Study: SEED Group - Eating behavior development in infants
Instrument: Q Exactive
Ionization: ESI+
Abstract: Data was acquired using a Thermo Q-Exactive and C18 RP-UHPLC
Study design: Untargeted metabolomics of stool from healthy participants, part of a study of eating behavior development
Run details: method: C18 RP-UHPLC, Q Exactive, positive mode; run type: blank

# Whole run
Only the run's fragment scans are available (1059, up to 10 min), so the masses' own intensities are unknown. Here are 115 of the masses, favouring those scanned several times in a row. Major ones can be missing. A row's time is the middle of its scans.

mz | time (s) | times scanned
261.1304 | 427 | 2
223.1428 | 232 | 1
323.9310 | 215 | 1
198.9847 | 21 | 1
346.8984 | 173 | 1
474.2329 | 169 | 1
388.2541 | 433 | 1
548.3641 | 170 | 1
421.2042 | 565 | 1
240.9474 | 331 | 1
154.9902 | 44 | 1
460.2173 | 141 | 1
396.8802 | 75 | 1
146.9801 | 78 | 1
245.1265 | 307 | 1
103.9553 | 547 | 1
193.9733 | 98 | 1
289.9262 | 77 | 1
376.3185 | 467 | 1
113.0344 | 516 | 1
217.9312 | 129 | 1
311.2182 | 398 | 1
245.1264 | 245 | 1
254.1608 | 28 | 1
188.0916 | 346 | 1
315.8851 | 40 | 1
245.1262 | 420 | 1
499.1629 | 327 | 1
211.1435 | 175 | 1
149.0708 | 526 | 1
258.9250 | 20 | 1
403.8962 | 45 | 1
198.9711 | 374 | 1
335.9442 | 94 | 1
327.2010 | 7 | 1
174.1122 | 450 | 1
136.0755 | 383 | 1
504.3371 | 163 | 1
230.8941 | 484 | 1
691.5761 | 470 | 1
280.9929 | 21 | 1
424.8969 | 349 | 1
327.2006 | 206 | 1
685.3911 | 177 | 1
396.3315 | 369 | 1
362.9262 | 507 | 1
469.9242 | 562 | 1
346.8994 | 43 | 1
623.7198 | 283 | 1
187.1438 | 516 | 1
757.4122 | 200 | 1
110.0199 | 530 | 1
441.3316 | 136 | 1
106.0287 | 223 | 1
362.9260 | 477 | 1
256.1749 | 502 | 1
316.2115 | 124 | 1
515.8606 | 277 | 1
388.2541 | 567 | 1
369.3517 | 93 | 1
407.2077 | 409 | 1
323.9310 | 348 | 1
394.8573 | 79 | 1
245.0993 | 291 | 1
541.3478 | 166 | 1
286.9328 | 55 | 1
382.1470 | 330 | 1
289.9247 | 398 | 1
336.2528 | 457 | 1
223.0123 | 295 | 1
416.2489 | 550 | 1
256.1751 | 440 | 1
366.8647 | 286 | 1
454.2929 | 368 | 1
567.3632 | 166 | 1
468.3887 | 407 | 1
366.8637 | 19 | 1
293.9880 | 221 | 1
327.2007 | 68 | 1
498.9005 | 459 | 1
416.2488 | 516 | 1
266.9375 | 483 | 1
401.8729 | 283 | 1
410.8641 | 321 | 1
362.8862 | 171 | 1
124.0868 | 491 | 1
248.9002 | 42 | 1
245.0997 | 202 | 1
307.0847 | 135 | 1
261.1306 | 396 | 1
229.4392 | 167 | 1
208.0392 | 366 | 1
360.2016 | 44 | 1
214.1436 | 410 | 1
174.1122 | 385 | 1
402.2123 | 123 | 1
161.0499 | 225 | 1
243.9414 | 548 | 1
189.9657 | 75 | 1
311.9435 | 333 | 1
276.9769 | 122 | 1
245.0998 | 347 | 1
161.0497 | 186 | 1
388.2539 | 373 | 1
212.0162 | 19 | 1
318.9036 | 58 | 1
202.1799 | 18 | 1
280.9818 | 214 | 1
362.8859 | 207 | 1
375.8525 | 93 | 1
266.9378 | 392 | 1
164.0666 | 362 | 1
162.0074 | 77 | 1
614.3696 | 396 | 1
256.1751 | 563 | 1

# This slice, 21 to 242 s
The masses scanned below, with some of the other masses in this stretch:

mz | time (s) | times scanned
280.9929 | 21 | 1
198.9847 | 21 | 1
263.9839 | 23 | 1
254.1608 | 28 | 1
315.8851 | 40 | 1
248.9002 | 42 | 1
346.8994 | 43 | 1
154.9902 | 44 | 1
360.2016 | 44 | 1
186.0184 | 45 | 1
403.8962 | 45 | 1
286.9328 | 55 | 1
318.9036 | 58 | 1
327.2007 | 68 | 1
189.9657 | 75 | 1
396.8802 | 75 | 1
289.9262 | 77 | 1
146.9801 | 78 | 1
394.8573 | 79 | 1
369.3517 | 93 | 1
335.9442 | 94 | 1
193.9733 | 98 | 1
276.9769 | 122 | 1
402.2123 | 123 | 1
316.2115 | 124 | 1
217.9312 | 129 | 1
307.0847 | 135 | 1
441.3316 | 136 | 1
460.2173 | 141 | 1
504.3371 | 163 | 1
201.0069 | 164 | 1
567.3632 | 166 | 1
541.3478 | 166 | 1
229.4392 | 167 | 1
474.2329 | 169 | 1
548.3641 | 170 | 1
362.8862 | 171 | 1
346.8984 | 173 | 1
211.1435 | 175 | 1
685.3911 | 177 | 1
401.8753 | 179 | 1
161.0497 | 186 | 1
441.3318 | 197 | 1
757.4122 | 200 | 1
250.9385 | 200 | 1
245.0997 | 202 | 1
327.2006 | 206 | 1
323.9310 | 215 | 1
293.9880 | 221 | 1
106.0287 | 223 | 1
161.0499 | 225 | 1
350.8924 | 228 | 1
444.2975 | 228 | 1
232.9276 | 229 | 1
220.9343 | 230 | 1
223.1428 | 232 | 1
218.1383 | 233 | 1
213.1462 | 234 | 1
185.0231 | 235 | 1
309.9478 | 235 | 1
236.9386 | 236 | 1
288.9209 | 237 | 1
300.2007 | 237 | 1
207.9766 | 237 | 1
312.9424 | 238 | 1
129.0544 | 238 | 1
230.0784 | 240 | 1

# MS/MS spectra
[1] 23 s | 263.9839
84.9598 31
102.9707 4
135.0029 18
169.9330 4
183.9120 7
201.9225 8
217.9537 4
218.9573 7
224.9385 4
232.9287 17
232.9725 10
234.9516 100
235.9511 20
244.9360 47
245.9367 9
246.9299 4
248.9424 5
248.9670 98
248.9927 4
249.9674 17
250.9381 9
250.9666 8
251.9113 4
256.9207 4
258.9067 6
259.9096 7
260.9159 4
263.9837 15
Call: Likely inorganic or metal-containing ion. (p = 0.65)

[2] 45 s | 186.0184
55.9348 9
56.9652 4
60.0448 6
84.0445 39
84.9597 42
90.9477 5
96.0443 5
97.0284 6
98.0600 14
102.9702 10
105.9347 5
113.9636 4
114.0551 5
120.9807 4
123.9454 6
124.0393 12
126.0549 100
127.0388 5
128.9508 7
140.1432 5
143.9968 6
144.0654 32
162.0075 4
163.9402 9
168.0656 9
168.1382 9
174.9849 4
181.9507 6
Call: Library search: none. No formula scored well. Fragments with one fitting formula: 124.0393 C6H6NO2+, 60.0448 C2H6NO+.

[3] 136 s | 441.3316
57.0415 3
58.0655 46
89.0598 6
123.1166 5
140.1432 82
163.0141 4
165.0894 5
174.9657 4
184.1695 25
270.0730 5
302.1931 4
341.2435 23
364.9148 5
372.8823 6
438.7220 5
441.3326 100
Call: Likely formula C24H44N2O5 ([M+H]+, ion C24H45N2O5+). (p = 0.96).
Peaks: 441.3326 C24H45N2O5+ precursor | 341.2435 C18H33N2O4+ | 184.1695 C11H22NO+ | 140.1432 C9H18N+ | 123.1166 C9H15+ | 58.0655 C3H8N+

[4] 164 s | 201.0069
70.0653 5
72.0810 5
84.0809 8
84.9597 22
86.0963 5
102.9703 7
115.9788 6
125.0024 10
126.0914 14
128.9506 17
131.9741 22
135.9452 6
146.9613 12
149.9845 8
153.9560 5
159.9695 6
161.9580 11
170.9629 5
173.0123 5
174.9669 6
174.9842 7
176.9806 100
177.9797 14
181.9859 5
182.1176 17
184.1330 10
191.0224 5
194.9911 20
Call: Likely inorganic or metal-containing ion. (p = 0.80)

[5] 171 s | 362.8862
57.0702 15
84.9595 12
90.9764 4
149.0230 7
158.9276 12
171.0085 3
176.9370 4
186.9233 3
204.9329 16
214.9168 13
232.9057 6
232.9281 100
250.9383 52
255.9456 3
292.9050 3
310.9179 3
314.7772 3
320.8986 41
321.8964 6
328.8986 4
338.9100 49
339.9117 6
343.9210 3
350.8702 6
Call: Likely inorganic or metal-containing ion. (p = 0.80)

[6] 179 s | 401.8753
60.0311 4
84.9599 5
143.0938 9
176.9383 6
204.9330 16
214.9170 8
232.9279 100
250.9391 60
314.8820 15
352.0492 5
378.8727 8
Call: Likely inorganic or metal-containing ion. (p = 0.80)

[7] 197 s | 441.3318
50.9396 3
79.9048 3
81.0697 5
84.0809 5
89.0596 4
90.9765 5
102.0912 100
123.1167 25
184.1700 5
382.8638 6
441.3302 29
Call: Likely formula C24H44N2O5 ([M+H]+, ion C24H45N2O5+). (p = 0.87).
Ranked candidates for C24H44N2O5 [M+H]+: CC1(C)CC(OC(=O)CCC(=O)OC2CC(C)(C)N(CCO)C(C)(C)C2)CC(C)(C)N1 (in silico) (16%) | something else (84%)
Peaks: 441.3302 C24H45N2O5+ precursor | 184.1700 C11H22NO+ | 123.1167 C9H15+ | 102.0912 C5H12NO+ | 84.0809 C5H10N+ | 81.0697 C6H9+

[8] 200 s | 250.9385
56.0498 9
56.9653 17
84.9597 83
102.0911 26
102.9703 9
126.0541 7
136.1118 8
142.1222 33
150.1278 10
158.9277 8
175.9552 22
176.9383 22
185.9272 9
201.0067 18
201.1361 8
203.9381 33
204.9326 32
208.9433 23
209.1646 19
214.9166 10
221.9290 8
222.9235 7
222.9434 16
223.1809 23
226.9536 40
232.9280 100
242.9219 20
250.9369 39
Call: Likely inorganic or metal-containing ion. (p = 0.80)

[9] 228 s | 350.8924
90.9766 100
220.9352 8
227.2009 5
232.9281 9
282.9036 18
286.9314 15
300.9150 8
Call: Likely inorganic or metal-containing ion. (p = 0.80)

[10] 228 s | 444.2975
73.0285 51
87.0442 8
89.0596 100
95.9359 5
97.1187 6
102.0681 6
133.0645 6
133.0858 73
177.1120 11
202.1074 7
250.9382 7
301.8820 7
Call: Best ion formula, uncertain: C23H42NO7+. A better scan would help confirm this. (p = 0.59).
Peaks: 202.1074 C9H16NO4+ | 177.1120 C8H17O4+ | 133.0858 C6H13O3+ | 133.0645 C9H9O+ | 89.0596 C4H9O2+ | 87.0442 C4H7O2+ | 73.0285 C3H5O2+

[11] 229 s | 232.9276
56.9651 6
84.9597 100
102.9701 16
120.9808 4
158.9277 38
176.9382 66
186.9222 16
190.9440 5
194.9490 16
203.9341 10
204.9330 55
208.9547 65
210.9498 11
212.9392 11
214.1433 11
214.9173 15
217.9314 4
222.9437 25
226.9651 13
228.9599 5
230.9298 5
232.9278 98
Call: Likely inorganic or metal-containing ion. (p = 0.80)

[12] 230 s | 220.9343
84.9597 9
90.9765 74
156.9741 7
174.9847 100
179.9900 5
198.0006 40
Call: Likely inorganic or metal-containing ion. (p = 0.80)

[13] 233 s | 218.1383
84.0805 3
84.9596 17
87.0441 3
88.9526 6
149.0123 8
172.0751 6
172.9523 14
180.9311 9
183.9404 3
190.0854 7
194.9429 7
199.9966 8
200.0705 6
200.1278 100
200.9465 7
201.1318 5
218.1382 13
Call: Best ion formula, uncertain: C10H20NO4+. (p = 0.86).
Peaks: 218.1382 C10H20NO4+ precursor | 200.1278 C10H18NO3+

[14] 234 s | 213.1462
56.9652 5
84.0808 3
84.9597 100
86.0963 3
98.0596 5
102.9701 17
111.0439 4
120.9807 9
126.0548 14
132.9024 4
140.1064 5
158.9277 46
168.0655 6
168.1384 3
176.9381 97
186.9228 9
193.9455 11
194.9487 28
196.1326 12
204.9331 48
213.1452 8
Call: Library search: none. No formula scored well.

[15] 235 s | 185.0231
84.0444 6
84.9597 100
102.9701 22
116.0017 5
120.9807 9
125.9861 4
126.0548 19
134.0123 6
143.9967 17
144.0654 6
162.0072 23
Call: Likely calcium adduct ion: CaC5H9N2O3+. (p = 0.68)

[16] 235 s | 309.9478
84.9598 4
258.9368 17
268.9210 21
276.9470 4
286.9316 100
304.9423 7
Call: Likely inorganic or metal-containing ion. (p = 0.80)

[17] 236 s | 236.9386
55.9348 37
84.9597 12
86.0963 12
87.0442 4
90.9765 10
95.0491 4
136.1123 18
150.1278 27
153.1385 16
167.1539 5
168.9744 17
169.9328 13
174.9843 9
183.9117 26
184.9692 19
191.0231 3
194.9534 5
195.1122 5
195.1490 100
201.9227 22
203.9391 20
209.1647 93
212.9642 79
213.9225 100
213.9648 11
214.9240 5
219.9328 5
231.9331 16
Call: Likely inorganic or metal-containing ion. (p = 0.80)

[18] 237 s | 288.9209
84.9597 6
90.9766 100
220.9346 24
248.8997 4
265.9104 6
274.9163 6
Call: Likely inorganic or metal-containing ion. (p = 0.80)

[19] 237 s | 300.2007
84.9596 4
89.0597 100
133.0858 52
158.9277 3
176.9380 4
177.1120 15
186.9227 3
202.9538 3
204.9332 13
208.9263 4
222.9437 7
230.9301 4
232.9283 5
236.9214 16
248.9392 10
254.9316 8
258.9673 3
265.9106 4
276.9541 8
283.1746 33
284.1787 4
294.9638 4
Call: [M+NH4]+ of C12H26O7, probably Hexaethylene glycol, OCCOCCOCCOCCOCCOCCO. (p = 0.81).
Ranked candidates for C12H26O7 [M+NH4]+: Hexaethylene glycol, OCCOCCOCCOCCOCCOCCO (81%) | something else (19%)
Peaks: 283.1746 C12H27O7+ | 133.0858 C6H13O3+ (*CCOCCOCCO) | 89.0597 C4H9O2+ (*CCOCCO)

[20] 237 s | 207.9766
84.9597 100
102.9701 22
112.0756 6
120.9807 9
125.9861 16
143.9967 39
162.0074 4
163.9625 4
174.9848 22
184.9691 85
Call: Likely inorganic or metal-containing ion. (p = 0.80)

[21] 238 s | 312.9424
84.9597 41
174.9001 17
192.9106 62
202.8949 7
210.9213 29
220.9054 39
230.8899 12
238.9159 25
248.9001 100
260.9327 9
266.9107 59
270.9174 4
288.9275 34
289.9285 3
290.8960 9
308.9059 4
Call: Likely inorganic or metal-containing ion. (p = 0.80)

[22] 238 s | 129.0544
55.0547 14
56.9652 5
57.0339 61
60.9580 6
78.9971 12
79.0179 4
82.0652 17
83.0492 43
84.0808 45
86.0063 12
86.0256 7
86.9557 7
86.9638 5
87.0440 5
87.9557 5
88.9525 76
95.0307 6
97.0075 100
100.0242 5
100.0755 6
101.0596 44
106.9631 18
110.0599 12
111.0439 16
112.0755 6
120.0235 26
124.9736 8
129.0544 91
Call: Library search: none. No formula scored well. Losses from the precursor: H2O to 111.0439, CO to 101.0596, CH2O2 to 83.0492, C2H2O3 to 55.0547. Fragments with one fitting formula: 111.0439 C6H7O2+, 101.0596 C5H9O2+, 87.0440 C4H7O2+, 83.0492 C5H7O+, 57.0339 C3H5O+, 55.0547 C4H7+.

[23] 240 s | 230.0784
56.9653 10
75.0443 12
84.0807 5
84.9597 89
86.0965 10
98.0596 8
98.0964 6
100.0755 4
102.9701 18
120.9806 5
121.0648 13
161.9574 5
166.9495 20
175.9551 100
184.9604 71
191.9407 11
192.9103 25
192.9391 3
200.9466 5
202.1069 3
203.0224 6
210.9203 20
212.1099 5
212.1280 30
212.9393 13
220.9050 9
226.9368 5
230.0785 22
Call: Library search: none. No formula scored well. Fragments with one fitting formula: 121.0648 C8H9O+, 86.0965 C5H12N+, 84.0807 C5H10N+, 75.0443 C3H7O2+.

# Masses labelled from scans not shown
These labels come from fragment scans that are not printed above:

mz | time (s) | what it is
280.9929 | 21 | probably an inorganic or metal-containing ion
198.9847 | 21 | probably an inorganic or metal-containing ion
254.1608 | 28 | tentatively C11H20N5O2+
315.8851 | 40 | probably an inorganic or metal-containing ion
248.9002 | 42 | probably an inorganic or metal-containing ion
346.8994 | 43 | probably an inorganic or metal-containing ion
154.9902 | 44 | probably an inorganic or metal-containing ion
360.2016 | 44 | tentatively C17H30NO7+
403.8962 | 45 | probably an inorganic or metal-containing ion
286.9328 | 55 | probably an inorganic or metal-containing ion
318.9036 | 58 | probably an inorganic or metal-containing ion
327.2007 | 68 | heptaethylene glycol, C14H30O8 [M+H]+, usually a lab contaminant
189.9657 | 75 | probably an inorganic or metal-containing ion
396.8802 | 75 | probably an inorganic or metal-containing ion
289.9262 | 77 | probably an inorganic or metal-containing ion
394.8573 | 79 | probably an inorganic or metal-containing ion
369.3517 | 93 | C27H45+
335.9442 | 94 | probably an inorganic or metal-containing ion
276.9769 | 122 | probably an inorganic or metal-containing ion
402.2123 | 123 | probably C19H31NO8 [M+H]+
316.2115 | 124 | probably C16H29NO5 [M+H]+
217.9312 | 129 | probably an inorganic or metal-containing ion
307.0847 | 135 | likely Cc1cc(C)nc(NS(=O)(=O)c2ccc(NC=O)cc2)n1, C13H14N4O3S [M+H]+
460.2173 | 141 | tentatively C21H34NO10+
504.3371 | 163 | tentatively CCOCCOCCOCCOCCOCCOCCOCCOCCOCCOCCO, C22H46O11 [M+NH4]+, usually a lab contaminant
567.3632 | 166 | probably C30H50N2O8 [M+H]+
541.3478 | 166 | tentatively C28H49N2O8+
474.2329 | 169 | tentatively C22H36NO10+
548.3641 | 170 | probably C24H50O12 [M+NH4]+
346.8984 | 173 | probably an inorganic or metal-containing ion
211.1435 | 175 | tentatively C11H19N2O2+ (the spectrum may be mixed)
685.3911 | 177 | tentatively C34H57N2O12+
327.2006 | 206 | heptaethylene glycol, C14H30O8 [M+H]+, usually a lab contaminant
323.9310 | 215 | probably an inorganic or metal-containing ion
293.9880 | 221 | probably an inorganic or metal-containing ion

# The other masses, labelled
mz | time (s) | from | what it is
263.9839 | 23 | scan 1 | probably an inorganic or metal-containing ion
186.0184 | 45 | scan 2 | unassigned
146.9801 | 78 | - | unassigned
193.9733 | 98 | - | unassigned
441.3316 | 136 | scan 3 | probably C24H44N2O5 [M+H]+
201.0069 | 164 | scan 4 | probably an inorganic or metal-containing ion
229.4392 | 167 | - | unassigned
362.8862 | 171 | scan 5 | probably an inorganic or metal-containing ion
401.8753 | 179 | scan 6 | probably an inorganic or metal-containing ion
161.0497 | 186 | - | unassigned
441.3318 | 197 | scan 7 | probably C24H44N2O5 [M+H]+
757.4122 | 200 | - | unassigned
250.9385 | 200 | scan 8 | probably an inorganic or metal-containing ion
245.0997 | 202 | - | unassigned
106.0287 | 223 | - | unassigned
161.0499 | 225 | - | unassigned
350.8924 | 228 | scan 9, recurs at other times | probably an inorganic or metal-containing ion (perhaps background, or a peak's tail)
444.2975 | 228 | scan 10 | tentatively C23H42NO7+
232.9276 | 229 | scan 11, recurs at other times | probably an inorganic or metal-containing ion (perhaps background, or a peak's tail)
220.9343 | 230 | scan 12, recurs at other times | probably an inorganic or metal-containing ion (perhaps background, or a peak's tail)
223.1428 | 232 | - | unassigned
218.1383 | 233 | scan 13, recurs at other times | tentatively C10H20NO4+ (perhaps background, or a peak's tail)
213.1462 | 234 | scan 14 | unassigned
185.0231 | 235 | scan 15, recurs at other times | probably a calcium adduct ion (perhaps background, or a peak's tail)
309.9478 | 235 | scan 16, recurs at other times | probably an inorganic or metal-containing ion (perhaps background, or a peak's tail)
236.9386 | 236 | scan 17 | probably an inorganic or metal-containing ion
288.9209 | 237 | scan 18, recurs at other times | probably an inorganic or metal-containing ion (perhaps background, or a peak's tail)
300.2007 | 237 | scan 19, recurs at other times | likely Hexaethylene glycol, C12H26O7 [M+NH4]+, usually a lab contaminant (perhaps background, or a peak's tail)
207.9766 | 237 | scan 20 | probably an inorganic or metal-containing ion
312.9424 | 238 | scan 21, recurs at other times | probably an inorganic or metal-containing ion (perhaps background, or a peak's tail)
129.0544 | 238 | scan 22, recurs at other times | unassigned (perhaps background, or a peak's tail)
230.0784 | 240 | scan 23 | unassigned